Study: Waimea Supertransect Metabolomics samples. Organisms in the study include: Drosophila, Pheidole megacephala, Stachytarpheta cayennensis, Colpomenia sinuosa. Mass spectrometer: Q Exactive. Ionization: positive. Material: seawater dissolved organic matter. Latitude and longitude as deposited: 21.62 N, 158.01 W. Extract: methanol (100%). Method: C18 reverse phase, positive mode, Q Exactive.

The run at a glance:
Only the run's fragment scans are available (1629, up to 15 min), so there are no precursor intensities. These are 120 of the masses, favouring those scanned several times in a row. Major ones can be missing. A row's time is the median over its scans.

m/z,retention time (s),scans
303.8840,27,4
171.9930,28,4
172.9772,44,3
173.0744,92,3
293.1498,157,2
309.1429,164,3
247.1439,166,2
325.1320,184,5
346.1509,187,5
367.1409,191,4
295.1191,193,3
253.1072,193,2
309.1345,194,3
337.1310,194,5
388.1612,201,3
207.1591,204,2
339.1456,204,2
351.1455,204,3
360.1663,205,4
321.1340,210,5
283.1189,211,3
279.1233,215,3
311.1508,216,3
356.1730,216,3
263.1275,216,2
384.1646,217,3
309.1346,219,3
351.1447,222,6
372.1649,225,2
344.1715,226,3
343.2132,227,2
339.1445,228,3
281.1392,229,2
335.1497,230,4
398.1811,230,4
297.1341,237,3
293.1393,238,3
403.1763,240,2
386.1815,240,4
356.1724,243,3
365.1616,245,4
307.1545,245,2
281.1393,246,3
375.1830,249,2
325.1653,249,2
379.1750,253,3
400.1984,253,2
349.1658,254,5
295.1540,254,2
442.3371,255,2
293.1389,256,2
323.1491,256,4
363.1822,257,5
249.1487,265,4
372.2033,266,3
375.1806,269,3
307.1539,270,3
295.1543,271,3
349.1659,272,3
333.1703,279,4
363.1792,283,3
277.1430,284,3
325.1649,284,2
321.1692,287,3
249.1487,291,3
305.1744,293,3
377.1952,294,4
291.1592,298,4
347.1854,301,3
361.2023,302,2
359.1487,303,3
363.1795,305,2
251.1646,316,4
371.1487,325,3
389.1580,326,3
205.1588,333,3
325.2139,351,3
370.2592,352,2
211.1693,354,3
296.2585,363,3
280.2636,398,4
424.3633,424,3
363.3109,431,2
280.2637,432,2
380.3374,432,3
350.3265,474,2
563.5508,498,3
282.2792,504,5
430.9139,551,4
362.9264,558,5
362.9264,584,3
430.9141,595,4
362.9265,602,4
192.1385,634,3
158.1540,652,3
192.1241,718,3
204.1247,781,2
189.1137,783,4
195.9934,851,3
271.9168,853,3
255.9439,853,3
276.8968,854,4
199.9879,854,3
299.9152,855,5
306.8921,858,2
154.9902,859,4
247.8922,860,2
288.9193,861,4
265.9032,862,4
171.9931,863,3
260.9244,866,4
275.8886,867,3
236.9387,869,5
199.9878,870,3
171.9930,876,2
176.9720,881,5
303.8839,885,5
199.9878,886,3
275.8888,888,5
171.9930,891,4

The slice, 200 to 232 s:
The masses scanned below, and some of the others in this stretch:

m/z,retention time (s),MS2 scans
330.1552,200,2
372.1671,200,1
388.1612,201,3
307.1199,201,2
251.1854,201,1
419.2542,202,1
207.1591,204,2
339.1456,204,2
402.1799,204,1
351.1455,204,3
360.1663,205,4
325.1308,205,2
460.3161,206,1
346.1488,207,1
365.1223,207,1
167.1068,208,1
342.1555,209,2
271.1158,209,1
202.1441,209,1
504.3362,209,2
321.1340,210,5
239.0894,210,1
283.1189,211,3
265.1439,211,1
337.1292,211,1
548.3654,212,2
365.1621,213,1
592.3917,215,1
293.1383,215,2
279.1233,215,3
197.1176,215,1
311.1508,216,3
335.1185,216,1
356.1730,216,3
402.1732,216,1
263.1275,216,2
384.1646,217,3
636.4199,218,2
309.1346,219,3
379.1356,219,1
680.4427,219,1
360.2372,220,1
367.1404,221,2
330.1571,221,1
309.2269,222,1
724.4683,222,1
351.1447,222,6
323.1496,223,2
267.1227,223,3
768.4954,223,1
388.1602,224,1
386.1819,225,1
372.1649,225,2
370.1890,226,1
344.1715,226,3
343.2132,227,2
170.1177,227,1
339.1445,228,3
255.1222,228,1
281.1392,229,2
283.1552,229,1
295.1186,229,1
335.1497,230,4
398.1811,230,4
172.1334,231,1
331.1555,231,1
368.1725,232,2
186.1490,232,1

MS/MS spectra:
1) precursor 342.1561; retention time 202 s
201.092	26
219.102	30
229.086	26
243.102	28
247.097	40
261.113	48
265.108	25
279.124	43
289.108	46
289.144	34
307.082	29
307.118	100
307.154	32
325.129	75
Peaks explained: 325.129 C16H21O7+, 307.118 C16H19O6+, 289.108 C16H17O5+, 261.113 C15H17O4+. C16H24NO7+; most likely C16H20O7 as [M+NH4]+. No structure assigned. (p = 0.94)

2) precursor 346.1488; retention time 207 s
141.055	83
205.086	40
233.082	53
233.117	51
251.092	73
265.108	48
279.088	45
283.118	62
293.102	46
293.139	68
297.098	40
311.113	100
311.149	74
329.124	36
Fragments: 311.113 C15H19O7+, 251.092 C13H15O5+, 141.055 C7H9O3+. C15H24NO8+; most likely C15H20O8 as [M+NH4]+. No structure assigned. (p = 0.96)

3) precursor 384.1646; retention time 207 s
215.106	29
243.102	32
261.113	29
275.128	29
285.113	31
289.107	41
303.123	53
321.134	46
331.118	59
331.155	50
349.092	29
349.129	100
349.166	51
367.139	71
Assigned product ions: 367.139 C18H23O8+, 349.129 C18H21O7+, 331.118 C18H19O6+. C18H26NO8+; most likely C18H22O8 as [M+NH4]+. No structure assigned. (p = 0.95)

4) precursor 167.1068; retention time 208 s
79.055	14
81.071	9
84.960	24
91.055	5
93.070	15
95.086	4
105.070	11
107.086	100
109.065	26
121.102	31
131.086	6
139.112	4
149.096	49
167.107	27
Assigned product ions: 149.096 C10H13O+, 107.086 C8H11+. Composition C10H15O2+; not identified further. Possibly formed in the source. (p = 1.00)

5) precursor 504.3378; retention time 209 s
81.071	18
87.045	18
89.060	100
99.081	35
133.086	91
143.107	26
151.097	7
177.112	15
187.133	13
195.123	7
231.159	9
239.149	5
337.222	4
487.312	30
Fragments: 487.312 C22H47O11+, 143.107 C8H15O2+, 133.086 C6H13O3+, 99.081 C6H11O+, 89.060 C4H9O2+, 81.071 C6H9+. C22H50NO11+; most likely C22H46O11 as [M+NH4]+. No structure assigned. (p = 1.00) Class: Organooxygen compounds.

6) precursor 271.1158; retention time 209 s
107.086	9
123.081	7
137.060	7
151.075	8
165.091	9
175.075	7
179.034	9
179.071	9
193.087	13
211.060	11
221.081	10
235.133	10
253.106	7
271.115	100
Precursor loses H2O to 253.106. Ion formula probably C11H20NaO6+. This ion alone may not settle the call. (p = 0.68)

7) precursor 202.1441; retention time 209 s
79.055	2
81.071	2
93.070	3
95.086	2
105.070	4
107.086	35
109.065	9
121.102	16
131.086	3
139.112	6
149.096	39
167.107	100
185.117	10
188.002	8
Assigned ions: 167.107 C10H15O2+, 149.096 C10H13O+, 107.086 C8H11+. C10H20NO3+; most likely C10H16O3 as [M+NH4]+. No structure assigned. (p = 0.99). Class: Lactones.
Ranked candidates for C10H16O3 [M+NH4]+:
- CC(=O)CCCCC1CCC(=O)O1 (in silico): 0.17
- CC(=O)CCC1CC(=O)OC1(C)C: 0.03
- 6,6-dimethyl-5-(2-oxopropyl)oxan-2-one, CC(=O)CC1CCC(=O)OC1(C)C: 0.03
- something else: 0.77

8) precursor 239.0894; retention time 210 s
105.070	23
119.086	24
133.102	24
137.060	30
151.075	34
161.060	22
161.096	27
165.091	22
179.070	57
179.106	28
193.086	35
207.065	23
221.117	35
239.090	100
Precursor loses CH4O to 207.065. C10H16NaO5+; most likely C10H16O5 as [M+Na]+. No structure assigned. A better scan would help confirm this. (p = 0.78)

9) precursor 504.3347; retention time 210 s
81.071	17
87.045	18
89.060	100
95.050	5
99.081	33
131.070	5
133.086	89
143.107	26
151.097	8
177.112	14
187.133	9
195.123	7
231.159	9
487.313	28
Fragments: 133.086 C6H13O3+, 99.081 C6H11O+, 89.060 C4H9O2+. C22H50NO11+; most likely C22H46O11 as [M+NH4]+. No structure assigned. (p = 0.97) Class: Organooxygen compounds.

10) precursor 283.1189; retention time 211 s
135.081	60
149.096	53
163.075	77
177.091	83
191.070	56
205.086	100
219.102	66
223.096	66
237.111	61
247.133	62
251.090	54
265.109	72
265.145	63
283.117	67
Composition C14H19O6+; not identified further. (p = 0.99)

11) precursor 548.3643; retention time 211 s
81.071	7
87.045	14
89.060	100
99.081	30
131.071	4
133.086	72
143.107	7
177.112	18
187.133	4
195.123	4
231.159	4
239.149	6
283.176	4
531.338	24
Assigned product ions: 531.338 C24H51O12+, 133.086 C6H13O3+, 99.081 C6H11O+, 89.060 C4H9O2+. C24H54NO12+; most likely C24H50O12 as [M+NH4]+. No structure assigned. (p = 0.99) Class: Organooxygen compounds.

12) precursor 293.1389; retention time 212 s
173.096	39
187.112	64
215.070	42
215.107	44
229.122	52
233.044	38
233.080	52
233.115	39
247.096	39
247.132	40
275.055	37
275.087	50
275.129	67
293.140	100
Composition C16H21O5+; not identified further. (p = 0.99)

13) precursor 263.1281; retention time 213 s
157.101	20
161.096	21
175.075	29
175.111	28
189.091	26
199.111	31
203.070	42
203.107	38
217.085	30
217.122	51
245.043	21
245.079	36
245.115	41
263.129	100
Fragment formulas: 217.122 C14H17O2+, 203.070 C12H11O3+. Composition C15H19O4+; not identified further. (p = 1.00)

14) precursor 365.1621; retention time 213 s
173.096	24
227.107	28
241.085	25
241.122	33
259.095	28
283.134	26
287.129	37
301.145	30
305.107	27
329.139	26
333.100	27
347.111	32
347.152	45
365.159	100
Assigned ions: 347.152 C19H23O6+, 287.129 C17H19O4+, 241.122 C16H17O2+. C19H25O7+; most likely C19H24O7 as [M+H]+. No structure assigned. (p = 0.92)

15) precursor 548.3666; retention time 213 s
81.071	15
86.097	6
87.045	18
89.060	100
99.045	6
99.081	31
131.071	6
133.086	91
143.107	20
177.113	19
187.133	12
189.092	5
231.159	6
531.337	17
Assigned product ions: 133.086 C6H13O3+, 99.081 C6H11O+, 89.060 C4H9O2+. Composition C24H54NO12+; not identified further. (p = 0.99)

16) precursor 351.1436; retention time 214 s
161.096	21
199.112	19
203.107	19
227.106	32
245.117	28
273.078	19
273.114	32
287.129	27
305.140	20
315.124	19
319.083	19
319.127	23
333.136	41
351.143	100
Assigned product ions: 333.136 C18H21O6+, 287.129 C17H19O4+, 273.114 C16H17O4+, 245.117 C15H17O3+, 227.106 C15H15O2+, 161.096 C11H13O+. C18H23O7+; most likely C18H22O7 as [M+H]+. No structure assigned. (p = 0.91)

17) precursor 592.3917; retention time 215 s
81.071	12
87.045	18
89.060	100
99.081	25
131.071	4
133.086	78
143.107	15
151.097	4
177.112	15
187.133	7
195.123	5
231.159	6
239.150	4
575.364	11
Peaks explained: 133.086 C6H13O3+, 89.060 C4H9O2+. C26H58NO13+; most likely C26H54O13 as [M+NH4]+. No structure assigned. (p = 0.99) Class: Organooxygen compounds.

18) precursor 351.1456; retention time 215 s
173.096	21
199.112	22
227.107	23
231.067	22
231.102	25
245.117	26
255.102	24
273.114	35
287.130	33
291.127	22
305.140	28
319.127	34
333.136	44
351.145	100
Assigned ions: 333.136 C18H21O6+, 305.140 C17H21O5+, 273.114 C16H17O4+, 255.102 C16H15O3+, 245.117 C15H17O3+, 231.102 C14H15O3+. C18H23O7+; most likely C18H22O7 as [M+H]+. No structure assigned. (p = 0.92)

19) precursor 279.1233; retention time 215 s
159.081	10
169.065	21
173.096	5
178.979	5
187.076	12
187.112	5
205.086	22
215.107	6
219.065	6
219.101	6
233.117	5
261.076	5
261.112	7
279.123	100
Fragments: 261.112 C15H17O4+, 215.107 C14H15O2+, 205.086 C12H13O3+, 187.076 C12H11O2+, 169.065 C12H9O+, 159.081 C11H11O+. Composition C15H19O5+; not identified further. (p = 1.00)

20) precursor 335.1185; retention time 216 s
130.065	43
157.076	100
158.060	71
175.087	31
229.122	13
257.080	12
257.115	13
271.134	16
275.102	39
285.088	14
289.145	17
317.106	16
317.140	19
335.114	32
Small ions: 157.076 C10H9N2+, 130.065 C9H8N+. No confident formula. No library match.

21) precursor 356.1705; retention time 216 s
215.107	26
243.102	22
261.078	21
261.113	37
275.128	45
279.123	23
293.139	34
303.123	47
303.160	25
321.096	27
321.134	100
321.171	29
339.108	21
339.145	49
Reads as calcium adduct ion (CaC13H32O8+). (p = 0.91)

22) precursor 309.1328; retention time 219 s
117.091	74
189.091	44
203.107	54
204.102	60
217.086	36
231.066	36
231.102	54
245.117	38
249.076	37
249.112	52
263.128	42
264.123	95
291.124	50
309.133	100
Precursor loses H2O to 291.124, CH2O2 to 263.128, C2H4O2 to 249.112, CH2O2 + H2O to 245.117. Fragment formulas: 291.124 C16H19O5+, 263.128 C15H19O4+, 231.102 C14H15O3+, 203.107 C13H15O2+, 189.091 C12H13O2+, 117.091 C6H13O2+. Composition C16H21O6+; not identified further. (p = 0.98)

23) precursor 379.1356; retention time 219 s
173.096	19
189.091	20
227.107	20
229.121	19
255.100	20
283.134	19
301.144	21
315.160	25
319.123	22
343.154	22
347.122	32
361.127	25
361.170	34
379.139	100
Precursor loses H2O to 361.127. C17H24NaO8+; most likely C17H24O8 as [M+Na]+. No structure assigned. A better scan would help confirm this. (p = 0.92)

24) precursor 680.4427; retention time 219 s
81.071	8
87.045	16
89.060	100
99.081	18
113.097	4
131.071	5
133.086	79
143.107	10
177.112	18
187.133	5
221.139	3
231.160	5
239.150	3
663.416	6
Fragment formulas: 177.112 C8H17O4+, 143.107 C8H15O2+, 133.086 C6H13O3+, 99.081 C6H11O+, 89.060 C4H9O2+, 87.045 C4H7O2+. Tentatively OCCOCCOCCOCCOCCOCCOCCCCOCCOCCOCCOCCOCCOCCOCCO or a related isomer (C30H62O15, [M+NH4]+). (p = 0.52) Class: Organooxygen compounds.

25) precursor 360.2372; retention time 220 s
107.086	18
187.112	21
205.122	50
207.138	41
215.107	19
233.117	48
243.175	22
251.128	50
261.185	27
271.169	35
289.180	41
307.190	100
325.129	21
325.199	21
Peaks explained: 307.190 C18H27O4+, 289.180 C18H25O3+, 271.169 C18H23O2+, 261.185 C17H25O2+, 243.175 C17H23O+, 187.112 C13H15O+. C18H34NO6+; most likely C18H30O6 as [M+NH4]+. No structure assigned.

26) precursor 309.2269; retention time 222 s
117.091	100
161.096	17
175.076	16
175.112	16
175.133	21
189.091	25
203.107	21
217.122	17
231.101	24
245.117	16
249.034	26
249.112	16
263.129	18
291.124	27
Composition C15H33O6+; not identified further. A better scan would help confirm this. Much of the strong signal is not assigned to this ion.

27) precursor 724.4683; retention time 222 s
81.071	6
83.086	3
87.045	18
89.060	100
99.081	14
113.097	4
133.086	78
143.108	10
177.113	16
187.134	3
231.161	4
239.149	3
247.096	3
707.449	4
Fragment formulas: 133.086 C6H13O3+, 89.060 C4H9O2+. C32H70NO16+; most likely C32H66O16 as [M+NH4]+. No structure assigned. (p = 0.79) Class: Organooxygen compounds.

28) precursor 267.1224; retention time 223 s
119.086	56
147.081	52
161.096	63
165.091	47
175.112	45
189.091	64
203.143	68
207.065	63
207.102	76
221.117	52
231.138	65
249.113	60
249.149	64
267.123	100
Precursor loses H2O to 249.113, CH2O2 to 221.117, C2H4O2 to 207.102. Ion formula probably C14H19O5+. (p = 0.79)

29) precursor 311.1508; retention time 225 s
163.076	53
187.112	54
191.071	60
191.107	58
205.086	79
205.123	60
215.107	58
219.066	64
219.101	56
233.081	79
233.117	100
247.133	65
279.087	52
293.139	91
Assigned ions: 293.139 C16H21O5+, 233.117 C14H17O3+, 233.081 C13H13O4+, 205.086 C12H13O3+. C16H23O6+; most likely C16H22O6 as [M+H]+. No structure assigned. (p = 0.94)

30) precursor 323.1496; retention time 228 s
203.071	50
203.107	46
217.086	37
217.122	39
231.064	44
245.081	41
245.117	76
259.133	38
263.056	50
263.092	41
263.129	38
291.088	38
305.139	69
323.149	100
Composition C17H23O6+; not identified further. (p = 1.00)

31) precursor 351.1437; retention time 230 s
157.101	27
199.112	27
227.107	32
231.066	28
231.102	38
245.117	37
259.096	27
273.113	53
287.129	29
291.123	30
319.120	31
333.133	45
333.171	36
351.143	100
Fragments: 333.133 C18H21O6+, 273.113 C16H17O4+, 231.102 C14H15O3+. Composition C18H23O7+; not identified further. (p = 0.99)

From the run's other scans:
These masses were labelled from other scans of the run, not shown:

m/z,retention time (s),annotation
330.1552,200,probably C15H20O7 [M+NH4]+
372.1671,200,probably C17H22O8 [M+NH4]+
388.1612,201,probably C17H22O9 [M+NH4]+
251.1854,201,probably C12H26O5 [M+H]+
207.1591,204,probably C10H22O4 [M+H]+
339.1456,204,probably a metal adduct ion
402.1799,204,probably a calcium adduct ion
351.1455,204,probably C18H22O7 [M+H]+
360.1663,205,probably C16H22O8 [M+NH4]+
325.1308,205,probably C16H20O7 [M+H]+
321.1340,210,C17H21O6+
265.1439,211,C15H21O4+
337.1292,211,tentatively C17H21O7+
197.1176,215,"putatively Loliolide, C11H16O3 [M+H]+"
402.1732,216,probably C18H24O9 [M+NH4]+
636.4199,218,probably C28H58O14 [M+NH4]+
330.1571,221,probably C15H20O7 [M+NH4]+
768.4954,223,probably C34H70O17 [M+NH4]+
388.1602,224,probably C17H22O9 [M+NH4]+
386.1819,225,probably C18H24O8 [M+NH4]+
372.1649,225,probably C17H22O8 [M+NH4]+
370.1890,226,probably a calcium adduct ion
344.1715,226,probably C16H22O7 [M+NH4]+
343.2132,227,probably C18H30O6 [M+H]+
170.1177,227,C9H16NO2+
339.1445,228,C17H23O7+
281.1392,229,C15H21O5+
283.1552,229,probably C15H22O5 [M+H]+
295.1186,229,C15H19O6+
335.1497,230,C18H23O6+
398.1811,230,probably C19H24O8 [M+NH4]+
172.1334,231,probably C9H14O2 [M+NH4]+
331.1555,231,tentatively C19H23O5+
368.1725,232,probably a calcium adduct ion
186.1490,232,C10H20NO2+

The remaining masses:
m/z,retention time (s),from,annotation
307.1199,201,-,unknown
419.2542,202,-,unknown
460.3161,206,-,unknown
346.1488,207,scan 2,probably C15H20O8 [M+NH4]+
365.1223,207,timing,probably [M+Na]+ of the molecule that gives 360.1663 (C16H22O8)
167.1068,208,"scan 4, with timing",probably [M+H-H2O]+ of the molecule that gives 202.1441 (C10H16O3)
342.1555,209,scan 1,probably C16H20O7 [M+NH4]+
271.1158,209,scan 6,tentatively C11H20NaO6+
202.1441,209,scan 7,probably C10H16O3 [M+NH4]+
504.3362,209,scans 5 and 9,probably C22H46O11 [M+NH4]+
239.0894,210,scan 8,probably C10H16O5 [M+Na]+
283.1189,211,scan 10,C14H19O6+
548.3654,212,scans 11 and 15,probably C24H50O12 [M+NH4]+
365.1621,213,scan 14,probably C19H24O7 [M+H]+
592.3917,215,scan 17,probably C26H54O13 [M+NH4]+
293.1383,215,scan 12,C16H21O5+
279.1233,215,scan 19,C15H19O5+
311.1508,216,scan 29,probably C16H22O6 [M+H]+
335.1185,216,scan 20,unknown
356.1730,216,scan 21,probably a calcium adduct ion
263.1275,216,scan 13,C15H19O4+
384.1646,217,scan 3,probably C18H22O8 [M+NH4]+
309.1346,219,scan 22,C16H21O6+
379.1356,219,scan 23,probably C17H24O8 [M+Na]+
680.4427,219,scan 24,"tentatively OCCOCCOCCOCCOCCOCCOCCCCOCCOCCOCCOCCOCCOCCOCCO or an isomer, C30H62O15 [M+NH4]+, usually a lab contaminant"
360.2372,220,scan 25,probably C18H30O6 [M+NH4]+
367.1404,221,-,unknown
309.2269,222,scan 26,probably C15H33O6+ (the spectrum may be mixed)
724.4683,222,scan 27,probably C32H66O16 [M+NH4]+
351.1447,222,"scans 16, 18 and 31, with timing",probably [M+H-H2O]+ of the molecule that gives 386.1819 (C18H24O8)
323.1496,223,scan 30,C17H23O6+
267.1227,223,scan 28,tentatively C14H19O5+
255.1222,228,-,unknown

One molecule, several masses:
- At 205 s, 2 masses probably come from one molecule, C16H22O8: 360.1663 [M+NH4]+ and 365.1223 [M+Na]+.
- At 209 s, 2 masses probably come from one molecule, C10H16O3: 202.1441 [M+NH4]+ and 167.1068 [M+H-H2O]+.
- At 225 s, 2 masses probably come from one molecule, C18H24O8: 386.1819 [M+NH4]+ and 351.1447 [M+H-H2O]+.